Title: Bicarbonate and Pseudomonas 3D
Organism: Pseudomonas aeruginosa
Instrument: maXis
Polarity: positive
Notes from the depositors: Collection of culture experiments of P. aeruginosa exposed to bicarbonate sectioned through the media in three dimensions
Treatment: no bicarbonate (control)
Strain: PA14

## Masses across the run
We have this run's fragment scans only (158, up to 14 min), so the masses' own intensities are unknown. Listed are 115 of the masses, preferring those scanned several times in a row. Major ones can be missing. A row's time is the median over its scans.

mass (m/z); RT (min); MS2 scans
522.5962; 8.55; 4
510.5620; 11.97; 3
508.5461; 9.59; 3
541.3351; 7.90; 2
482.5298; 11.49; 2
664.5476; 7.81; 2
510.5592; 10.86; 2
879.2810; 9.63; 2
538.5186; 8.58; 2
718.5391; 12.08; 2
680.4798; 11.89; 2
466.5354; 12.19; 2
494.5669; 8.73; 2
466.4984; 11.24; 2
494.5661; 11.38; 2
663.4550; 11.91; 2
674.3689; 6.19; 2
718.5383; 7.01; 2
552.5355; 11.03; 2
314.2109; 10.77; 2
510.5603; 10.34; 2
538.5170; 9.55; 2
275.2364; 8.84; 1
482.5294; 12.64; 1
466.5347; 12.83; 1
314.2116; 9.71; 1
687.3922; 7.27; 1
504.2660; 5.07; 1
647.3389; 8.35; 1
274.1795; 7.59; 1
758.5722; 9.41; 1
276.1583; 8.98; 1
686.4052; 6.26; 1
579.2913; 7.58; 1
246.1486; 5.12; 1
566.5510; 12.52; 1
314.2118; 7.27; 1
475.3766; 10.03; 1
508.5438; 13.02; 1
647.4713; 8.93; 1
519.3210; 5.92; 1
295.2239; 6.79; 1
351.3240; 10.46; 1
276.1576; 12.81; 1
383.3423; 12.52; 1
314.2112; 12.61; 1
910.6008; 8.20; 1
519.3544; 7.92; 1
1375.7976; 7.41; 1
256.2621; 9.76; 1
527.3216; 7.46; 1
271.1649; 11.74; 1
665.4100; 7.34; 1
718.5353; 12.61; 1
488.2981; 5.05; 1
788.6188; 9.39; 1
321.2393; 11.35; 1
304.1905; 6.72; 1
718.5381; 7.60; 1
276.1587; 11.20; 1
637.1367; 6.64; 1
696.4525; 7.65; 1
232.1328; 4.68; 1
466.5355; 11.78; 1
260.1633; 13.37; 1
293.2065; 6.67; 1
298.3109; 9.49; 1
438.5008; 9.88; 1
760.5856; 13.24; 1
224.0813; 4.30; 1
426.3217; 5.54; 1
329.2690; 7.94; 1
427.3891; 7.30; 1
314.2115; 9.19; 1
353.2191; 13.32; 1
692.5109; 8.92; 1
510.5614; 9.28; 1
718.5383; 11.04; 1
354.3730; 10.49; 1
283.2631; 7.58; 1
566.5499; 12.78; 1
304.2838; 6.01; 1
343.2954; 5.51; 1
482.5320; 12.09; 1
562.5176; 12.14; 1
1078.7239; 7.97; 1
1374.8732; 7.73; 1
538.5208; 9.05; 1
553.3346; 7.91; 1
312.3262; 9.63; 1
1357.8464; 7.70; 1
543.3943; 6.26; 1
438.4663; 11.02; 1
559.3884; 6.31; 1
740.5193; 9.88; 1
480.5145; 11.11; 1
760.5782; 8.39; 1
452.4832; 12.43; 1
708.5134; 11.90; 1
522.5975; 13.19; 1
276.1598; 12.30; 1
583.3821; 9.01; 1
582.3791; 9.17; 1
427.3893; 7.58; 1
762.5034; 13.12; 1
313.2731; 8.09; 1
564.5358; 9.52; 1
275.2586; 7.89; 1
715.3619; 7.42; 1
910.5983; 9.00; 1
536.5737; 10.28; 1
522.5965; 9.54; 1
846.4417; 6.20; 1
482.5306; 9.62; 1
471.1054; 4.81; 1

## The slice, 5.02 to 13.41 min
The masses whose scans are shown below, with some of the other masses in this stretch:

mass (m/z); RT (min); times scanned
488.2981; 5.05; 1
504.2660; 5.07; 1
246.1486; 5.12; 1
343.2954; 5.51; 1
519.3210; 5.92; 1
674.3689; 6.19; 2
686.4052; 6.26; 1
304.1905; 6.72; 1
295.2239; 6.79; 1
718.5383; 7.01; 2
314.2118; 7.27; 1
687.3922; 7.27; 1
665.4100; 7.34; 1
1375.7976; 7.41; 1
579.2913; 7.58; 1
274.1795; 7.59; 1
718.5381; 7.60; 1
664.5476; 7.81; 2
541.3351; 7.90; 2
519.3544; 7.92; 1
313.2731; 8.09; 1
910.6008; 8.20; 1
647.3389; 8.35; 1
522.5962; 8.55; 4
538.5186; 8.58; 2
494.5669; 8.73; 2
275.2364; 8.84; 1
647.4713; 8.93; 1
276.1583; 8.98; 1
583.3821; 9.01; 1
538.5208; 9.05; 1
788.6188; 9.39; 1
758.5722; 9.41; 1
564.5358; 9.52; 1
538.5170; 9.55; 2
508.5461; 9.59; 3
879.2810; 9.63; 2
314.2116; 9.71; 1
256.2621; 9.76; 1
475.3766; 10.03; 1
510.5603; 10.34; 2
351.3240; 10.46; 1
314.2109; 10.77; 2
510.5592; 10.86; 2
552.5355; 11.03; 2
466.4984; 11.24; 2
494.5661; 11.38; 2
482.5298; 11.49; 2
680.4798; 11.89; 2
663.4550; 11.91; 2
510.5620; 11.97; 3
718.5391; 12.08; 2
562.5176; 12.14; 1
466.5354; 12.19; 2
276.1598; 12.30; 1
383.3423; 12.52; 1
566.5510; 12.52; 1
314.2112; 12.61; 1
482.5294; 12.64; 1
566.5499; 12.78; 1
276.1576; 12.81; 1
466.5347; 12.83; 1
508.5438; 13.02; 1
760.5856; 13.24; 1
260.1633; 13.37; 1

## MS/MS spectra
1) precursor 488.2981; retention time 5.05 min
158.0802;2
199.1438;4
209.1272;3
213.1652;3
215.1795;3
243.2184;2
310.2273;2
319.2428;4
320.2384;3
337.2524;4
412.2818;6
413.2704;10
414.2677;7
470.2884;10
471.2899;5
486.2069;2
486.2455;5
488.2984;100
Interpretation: [M+Na]+ of C26H43NO6: glycocholic acid, CC(CCC(=O)NCC(=O)O)C1CCC2C3C(O)CC4CC(O)CCC4(C)C3CC(O)C12C, or an isomer much like it. Estimated probability 0.93. Class: Steroids and steroid derivatives.
Assigned peaks:
m/z 158.0802 C7H12NO3+
m/z 215.1795 C16H23+
m/z 310.2273 C20H31NaO+•
m/z 319.2428 C24H31+
m/z 320.2384 C23H30N+
m/z 337.2524 C24H33O+
m/z 413.2704 C26H37O4+
m/z 470.2884 C26H41NNaO5+ (loss of H2O)
m/z 488.2984 precursor
Ranked candidates for C26H43NO6 [M+Na]+:
glycocholic acid, CC(CCC(=O)NCC(=O)O)C1CCC2C3C(O)CC4CC(O)CCC4(C)C3CC(O)C12C (0.16)
CC(CCC(=O)NCC(=O)O)C1CCC2C3(O)CCC4CC(O)CCC4(C)C3CC(O)C12C (0.10)
glycohyocholic acid, CC(CCC(=O)NCC(=O)O)C1CCC2C3C(O)C(O)C4CC(O)CCC4(C)C3CCC12C (0.05)
CC(CCC(=O)NCC(=O)O)C1CCC2C3CC(O)C4CC(O)CCC4(C)C3CC(O)C12C (0.05)
none of these (0.64)

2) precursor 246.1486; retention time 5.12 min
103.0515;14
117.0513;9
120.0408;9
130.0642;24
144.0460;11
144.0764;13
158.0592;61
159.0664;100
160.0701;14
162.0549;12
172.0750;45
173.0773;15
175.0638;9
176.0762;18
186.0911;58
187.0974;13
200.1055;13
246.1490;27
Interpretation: Ion C15H20NO2+, likely [M+H]+ of C15H19NO2; structure open. Estimated probability 0.92. Class: Quinolines and derivatives.
Assigned peaks:
m/z 130.0642 C9H8N+
m/z 158.0592 C10H8NO+ (loss of C5H12O)
m/z 159.0664 C10H9NO+•
m/z 162.0549 C9H8NO2+ (loss of C6H12)
m/z 172.0750 C11H10NO+ (loss of C4H10O)
m/z 186.0911 C12H12NO+ (loss of C3H8O)
m/z 200.1055 C13H14NO+ (loss of C2H6O)
m/z 246.1490 precursor
Ranked candidates for C15H19NO2 [M+H]+:
2-hexyl-1-hydroxyquinolin-4-one, CCCCCCc1cc(=O)c2ccccc2n1O (0.47)
none of these (0.53)

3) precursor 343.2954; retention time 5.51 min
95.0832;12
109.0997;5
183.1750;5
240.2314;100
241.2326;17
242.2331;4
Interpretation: Composition C19H39N2O3+; not identified further. Estimated probability 1.00. Class: Carboxylic acids and derivatives.
Assigned peaks:
m/z 183.1750 C12H23O+
m/z 240.2314 C15H30NO+

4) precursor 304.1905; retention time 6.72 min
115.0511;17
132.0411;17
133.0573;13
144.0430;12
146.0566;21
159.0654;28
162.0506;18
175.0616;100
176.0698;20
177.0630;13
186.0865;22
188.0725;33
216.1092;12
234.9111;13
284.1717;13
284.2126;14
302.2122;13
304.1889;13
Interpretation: Composition C18H26NO3+; not identified further. Much of the strong signal is not assigned to this ion.

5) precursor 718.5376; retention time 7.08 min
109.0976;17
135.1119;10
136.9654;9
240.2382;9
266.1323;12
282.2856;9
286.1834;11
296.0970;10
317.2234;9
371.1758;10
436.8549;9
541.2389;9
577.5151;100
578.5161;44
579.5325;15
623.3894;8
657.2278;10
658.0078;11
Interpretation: Fragments are those of a phosphatidylethanolamine. Mass fits PE 34:1, C39H76NO8P, as [M+H]+.
Assigned peaks:
m/z 577.5151 C37H69O4+
m/z 579.5325 C37H71O4+

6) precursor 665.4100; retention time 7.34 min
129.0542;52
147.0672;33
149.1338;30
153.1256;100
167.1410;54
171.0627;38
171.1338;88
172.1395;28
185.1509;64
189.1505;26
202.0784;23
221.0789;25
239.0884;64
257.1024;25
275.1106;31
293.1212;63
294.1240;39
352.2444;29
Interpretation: Ion formula probably C33H61O13+. Much of the strong signal is not assigned to this ion.

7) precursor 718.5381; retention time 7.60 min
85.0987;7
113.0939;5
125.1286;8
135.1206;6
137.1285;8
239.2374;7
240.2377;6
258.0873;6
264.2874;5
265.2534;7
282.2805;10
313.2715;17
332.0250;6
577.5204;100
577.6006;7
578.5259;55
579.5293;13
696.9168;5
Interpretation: PE 34:1, C39H76NO8P, [M+H]+; phosphatidylethanolamine by its class-specific fragments.
Assigned peaks:
m/z 239.2374 C16H31O+
m/z 258.0873 C11H17NO4P+
m/z 265.2534 C18H33O+
m/z 282.2805 C18H36NO+
m/z 313.2715 C19H37O3+
m/z 577.5204 C37H69O4+
m/z 578.5259 C33H73NO4P+

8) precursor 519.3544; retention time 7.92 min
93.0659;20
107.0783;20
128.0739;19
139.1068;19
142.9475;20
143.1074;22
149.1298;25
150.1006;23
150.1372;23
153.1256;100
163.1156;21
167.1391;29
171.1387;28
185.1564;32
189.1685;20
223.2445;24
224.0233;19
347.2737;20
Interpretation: Fragments with one fitting formula: 171.1387 C10H19O2+, 143.1074 C8H15O2+.

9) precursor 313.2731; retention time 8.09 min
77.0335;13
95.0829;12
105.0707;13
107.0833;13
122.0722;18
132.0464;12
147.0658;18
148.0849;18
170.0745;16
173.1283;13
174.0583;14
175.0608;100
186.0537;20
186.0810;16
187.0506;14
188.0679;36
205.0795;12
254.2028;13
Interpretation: Fragments with one fitting formula: 105.0707 C8H9+.

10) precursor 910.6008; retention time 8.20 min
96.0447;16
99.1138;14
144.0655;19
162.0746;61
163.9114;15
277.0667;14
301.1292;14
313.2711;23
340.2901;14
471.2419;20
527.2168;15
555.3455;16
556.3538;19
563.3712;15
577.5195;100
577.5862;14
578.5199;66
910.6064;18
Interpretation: Fragments with one fitting formula: 144.0655 C6H10NO3+.

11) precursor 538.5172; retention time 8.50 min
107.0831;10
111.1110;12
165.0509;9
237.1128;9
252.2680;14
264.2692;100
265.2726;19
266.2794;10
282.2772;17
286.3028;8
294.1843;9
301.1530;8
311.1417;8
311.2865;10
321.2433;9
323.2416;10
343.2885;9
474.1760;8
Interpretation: ceramide; Cer 18:1;O2/16:0; C34H67NO3; [M+H]+.
Assigned peaks:
m/z 252.2680 C17H34N+
m/z 264.2692 C18H34N+
m/z 282.2772 C18H36NO+

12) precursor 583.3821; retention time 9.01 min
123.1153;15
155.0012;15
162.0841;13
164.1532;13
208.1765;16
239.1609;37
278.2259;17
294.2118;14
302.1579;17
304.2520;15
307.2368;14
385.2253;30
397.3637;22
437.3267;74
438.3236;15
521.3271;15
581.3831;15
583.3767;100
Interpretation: Precursor loses C6H10O4 to 437.3267.

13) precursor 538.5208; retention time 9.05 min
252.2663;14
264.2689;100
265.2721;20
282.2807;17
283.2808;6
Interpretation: The fragments point to ceramide: Cer 18:1;O2/16:0, C34H67NO3, [M+H]+.
Assigned peaks:
m/z 252.2663 C17H34N+
m/z 264.2689 C18H34N+
m/z 282.2807 C18H36NO+

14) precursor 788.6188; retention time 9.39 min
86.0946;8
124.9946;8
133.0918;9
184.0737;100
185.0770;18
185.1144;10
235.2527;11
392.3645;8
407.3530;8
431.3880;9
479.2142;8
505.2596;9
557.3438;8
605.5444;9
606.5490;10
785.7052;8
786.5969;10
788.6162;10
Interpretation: Fragments are those of a phosphatidylcholine. Mass fits PC 36:1, C44H86NO8P, as [M+H]+.
Assigned peaks:
m/z 184.0737 C5H15NO4P+
m/z 407.3530 C26H47O3+
m/z 431.3880 C29H51O2+
m/z 788.6162 precursor

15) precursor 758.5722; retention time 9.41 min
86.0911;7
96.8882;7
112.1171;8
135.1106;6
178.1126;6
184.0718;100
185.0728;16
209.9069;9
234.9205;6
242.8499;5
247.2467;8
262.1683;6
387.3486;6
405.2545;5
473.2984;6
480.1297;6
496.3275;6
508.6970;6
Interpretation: Lipid: PC 34:2 (C42H80NO8P, [M+H]+).
Assigned peaks:
m/z 184.0718 C5H15NO4P+

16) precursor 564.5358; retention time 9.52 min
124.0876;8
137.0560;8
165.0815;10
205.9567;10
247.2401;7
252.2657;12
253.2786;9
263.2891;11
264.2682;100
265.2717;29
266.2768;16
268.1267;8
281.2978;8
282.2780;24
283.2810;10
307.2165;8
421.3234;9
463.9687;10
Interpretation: Fragments are those of a ceramide. Mass fits Cer 18:1;O2/18:1, C36H69NO3, as [M+H]+.
Assigned peaks:
m/z 247.2401 C18H31+
m/z 264.2682 C18H34N+
m/z 282.2780 C18H36NO+

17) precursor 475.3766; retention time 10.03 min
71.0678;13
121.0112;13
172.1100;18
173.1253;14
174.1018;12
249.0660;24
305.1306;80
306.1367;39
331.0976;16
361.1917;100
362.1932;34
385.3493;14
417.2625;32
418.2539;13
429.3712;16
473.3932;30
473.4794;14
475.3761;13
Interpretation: Precursor loses CH2O2 to 429.3712.

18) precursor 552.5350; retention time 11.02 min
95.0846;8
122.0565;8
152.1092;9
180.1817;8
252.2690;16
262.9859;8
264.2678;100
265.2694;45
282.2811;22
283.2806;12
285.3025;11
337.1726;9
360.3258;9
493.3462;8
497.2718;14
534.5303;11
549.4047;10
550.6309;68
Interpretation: Level 3: Cer 18:1;O2/17:0 | C35H69NO3 | [M+H]+.
Assigned peaks:
m/z 95.0846 C7H11+
m/z 252.2690 C17H34N+
m/z 264.2678 C18H34N+

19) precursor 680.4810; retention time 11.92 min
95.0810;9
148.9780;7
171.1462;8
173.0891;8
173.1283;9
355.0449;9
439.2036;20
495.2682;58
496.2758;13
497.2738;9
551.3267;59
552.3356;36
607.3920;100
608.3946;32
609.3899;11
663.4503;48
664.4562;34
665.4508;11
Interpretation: [M+NH4]+ of C42H63O4P; probably Tris(2,4-di-tert-butylphenyl)phosphate, CC(C)(C)c1ccc(OP(=O)(Oc2ccc(C(C)(C)C)cc2C(C)(C)C)Oc2ccc(C(C)(C)C)cc2C(C)(C)C)c(C(C)(C)C)c1 or a near isomer. Estimated probability 0.80.
Assigned peaks:
m/z 439.2036 C26H32O4P+
m/z 495.2682 C30H40O4P+
m/z 496.2758 C30H41O4P+•
m/z 551.3267 C34H48O4P+
m/z 552.3356 C34H49O4P+•
m/z 607.3920 C38H56O4P+ (loss of C4H11N)
m/z 609.3899 C37H56NO4P+•
m/z 663.4503 C42H64O4P+ (loss of NH3)
m/z 664.4562 C42H65O4P+•
m/z 665.4508 C41H64NO4P+•
Ranked candidates for C42H63O4P [M+NH4]+:
Tris(2,4-di-tert-butylphenyl)phosphate, CC(C)(C)c1ccc(OP(=O)(Oc2ccc(C(C)(C)C)cc2C(C)(C)C)Oc2ccc(C(C)(C)C)cc2C(C)(C)C)c(C(C)(C)C)c1 (0.44)
none of these (0.56)

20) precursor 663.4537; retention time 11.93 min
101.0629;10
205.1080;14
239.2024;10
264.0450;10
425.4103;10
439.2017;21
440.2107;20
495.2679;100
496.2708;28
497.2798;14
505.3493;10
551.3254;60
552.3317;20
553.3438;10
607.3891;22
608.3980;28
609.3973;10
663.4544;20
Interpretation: Appears at about the same time as scan 19, and together they fit one molecule, C42H63O4P, as [M+NH4]+ there and [M+H]+ here. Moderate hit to Tris(2,4-di-tert-butylphenyl)phosphate, c1c(C(C)(C)C)ccc(OP(=O)(Oc2ccc(C(C)(C)C)cc2C(C)(C)C)Oc2ccc(C(C)(C)C)cc2C(C)(C)C)c1C(C)(C)C; C42H63O4P as [M+H]+. The formula is firmer than the structure.
Assigned peaks:
m/z 439.2017 C26H32O4P+
m/z 440.2107 C26H33O4P+•
m/z 495.2679 C30H40O4P+
m/z 551.3254 C34H48O4P+
m/z 607.3891 C38H56O4P+ (loss of C4H8)
m/z 608.3980 C38H57O4P+•
m/z 663.4544 precursor

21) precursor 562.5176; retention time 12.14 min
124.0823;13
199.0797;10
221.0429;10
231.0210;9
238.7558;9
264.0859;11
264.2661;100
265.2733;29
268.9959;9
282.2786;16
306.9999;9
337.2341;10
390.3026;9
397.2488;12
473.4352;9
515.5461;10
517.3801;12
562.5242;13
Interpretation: The fragments point to ceramide: Cer 18:1;O2/18:2, C36H67NO3, [M+H]+.
Assigned peaks:
m/z 264.2661 C18H34N+
m/z 282.2786 C18H36NO+
m/z 473.4352 C32H57O2+ (loss of C4H11NO)
m/z 562.5242 precursor

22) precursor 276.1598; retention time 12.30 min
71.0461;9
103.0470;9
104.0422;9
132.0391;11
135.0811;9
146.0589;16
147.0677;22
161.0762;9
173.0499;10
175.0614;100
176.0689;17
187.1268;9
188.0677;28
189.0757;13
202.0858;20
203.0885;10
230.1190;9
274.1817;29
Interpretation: Ion C16H22NO3+, likely [M+H]+ of C16H21NO3; structure open. Estimated probability 0.92.
Assigned peaks:
m/z 135.0811 C9H11O+
m/z 146.0589 C9H8NO+
m/z 147.0677 C9H9NO+•
m/z 175.0614 C10H9NO2+•
m/z 202.0858 C12H12NO2+ (loss of C4H10O)
m/z 230.1190 C14H16NO2+ (loss of C2H6O)
Ranked candidates for C16H21NO3 [M+H]+:
3-hydroxy-2-(7-hydroxyheptyl)-1H-quinolin-4-one, OCCCCCCCc1nc2ccccc2c(O)c1O (in silico) (0.10)
none of these (0.90)

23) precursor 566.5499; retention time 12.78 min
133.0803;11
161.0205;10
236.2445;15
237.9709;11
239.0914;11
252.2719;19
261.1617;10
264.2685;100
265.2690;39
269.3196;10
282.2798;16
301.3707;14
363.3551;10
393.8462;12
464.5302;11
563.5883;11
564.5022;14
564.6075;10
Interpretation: Cer 18:1;O2/18:0, C36H71NO3, [M+H]+; ceramide by its class-specific fragments.
Assigned peaks:
m/z 264.2685 C18H34N+
m/z 269.3196 C19H41+
m/z 282.2798 C18H36NO+

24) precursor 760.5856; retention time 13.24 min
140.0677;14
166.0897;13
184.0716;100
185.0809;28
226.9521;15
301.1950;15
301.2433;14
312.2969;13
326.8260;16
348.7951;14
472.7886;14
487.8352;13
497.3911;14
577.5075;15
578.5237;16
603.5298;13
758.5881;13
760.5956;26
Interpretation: [M+H]+ of PC 34:1, C42H82NO8P (rule-based lipid annotation).
Assigned peaks:
m/z 184.0716 C5H15NO4P+
m/z 185.0809 C9H13O4+
m/z 301.1950 C23H25+
m/z 578.5237 C33H73NO4P+

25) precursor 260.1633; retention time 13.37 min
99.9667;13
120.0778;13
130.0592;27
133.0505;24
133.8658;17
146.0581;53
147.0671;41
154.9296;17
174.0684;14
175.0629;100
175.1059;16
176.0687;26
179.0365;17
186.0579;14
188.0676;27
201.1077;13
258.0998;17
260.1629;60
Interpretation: [M+H]+ of C16H21NO2; probably 2-heptyl-3-hydroxy-4(1H)-Quinolone, CCCCCCCc1nc2ccccc2c(O)c1O or a near isomer. Much of the strong signal is not assigned to this ion.

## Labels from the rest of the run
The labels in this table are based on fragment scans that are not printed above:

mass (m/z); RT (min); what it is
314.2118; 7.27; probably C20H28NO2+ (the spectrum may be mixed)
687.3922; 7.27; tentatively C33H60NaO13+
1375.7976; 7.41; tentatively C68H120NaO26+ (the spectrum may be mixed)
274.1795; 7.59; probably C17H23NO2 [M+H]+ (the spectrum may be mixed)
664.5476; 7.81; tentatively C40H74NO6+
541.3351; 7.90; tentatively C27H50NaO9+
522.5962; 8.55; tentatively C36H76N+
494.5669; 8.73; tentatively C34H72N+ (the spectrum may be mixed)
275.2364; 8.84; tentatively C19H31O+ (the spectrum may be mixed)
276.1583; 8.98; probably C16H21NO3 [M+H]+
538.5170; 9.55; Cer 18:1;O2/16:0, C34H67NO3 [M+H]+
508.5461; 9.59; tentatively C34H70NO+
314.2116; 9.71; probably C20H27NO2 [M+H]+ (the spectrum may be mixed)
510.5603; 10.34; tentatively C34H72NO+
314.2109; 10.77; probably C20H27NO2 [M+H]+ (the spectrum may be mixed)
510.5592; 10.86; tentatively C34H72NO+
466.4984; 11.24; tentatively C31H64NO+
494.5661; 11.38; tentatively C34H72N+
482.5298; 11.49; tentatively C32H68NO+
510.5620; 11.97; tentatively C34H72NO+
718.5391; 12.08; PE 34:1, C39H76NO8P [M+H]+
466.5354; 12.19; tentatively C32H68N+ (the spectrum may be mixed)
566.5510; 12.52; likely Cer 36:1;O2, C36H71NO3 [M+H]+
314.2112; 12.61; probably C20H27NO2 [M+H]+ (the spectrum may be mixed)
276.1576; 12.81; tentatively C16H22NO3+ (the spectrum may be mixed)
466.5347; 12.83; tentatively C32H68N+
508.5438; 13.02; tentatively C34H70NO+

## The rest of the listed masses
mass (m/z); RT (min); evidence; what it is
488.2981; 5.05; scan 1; glycocholic acid or an isomer, C26H43NO6 [M+Na]+
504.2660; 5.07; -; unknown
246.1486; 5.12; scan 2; probably C15H19NO2 [M+H]+
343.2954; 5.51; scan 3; C19H39N2O3+
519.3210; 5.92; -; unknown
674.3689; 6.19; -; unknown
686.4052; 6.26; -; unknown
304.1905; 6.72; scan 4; probably C18H26NO3+ (the spectrum may be mixed)
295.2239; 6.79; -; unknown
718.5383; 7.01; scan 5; PE 34:1, C39H76NO8P [M+H]+
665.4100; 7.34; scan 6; tentatively C33H61O13+ (the spectrum may be mixed)
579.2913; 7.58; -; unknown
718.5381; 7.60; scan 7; PE 34:1, C39H76NO8P [M+H]+
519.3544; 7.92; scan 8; unknown
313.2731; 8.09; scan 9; unknown
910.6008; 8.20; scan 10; unknown
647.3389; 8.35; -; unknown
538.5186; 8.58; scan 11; Cer 18:1;O2/16:0, C34H67NO3 [M+H]+
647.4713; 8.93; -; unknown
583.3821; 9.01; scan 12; unknown
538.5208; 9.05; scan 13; Cer 18:1;O2/16:0, C34H67NO3 [M+H]+
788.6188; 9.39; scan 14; PC 36:1, C44H86NO8P [M+H]+
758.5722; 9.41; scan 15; PC 34:2, C42H80NO8P [M+H]+
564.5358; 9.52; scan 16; Cer 18:1;O2/18:1, C36H69NO3 [M+H]+
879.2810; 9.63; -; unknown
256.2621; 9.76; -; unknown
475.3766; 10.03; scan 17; unknown
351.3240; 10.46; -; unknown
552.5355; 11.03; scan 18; Cer 18:1;O2/17:0, C35H69NO3 [M+H]+
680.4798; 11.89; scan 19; likely Tris(2,4-di-tert-butylphenyl)phosphate or an isomer, C42H63O4P [M+NH4]+, usually a lab contaminant
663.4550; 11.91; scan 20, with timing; probably [M+H]+ of the molecule that gives 680.4798 (likely Tris(2,4-di-tert-butylphenyl)phosphate or an isomer), usually a lab contaminant
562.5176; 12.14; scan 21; Cer 18:1;O2/18:2, C36H67NO3 [M+H]+
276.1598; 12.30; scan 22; probably C16H21NO3 [M+H]+
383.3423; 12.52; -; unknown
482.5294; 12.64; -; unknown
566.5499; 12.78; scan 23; Cer 18:1;O2/18:0, C36H71NO3 [M+H]+
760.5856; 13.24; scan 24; PC 34:1, C42H82NO8P [M+H]+
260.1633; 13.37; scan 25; likely 2-heptyl-3-hydroxy-4(1H)-Quinolone or an isomer, C16H21NO2 [M+H]+ (the spectrum may be mixed)

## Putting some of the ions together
- At 11.89 min, 2 masses probably come from one molecule, likely Tris(2,4-di-tert-butylphenyl)phosphate or an isomer (C42H63O4P), usually a lab contaminant: 680.4798 [M+NH4]+ and 663.4550 [M+H]+.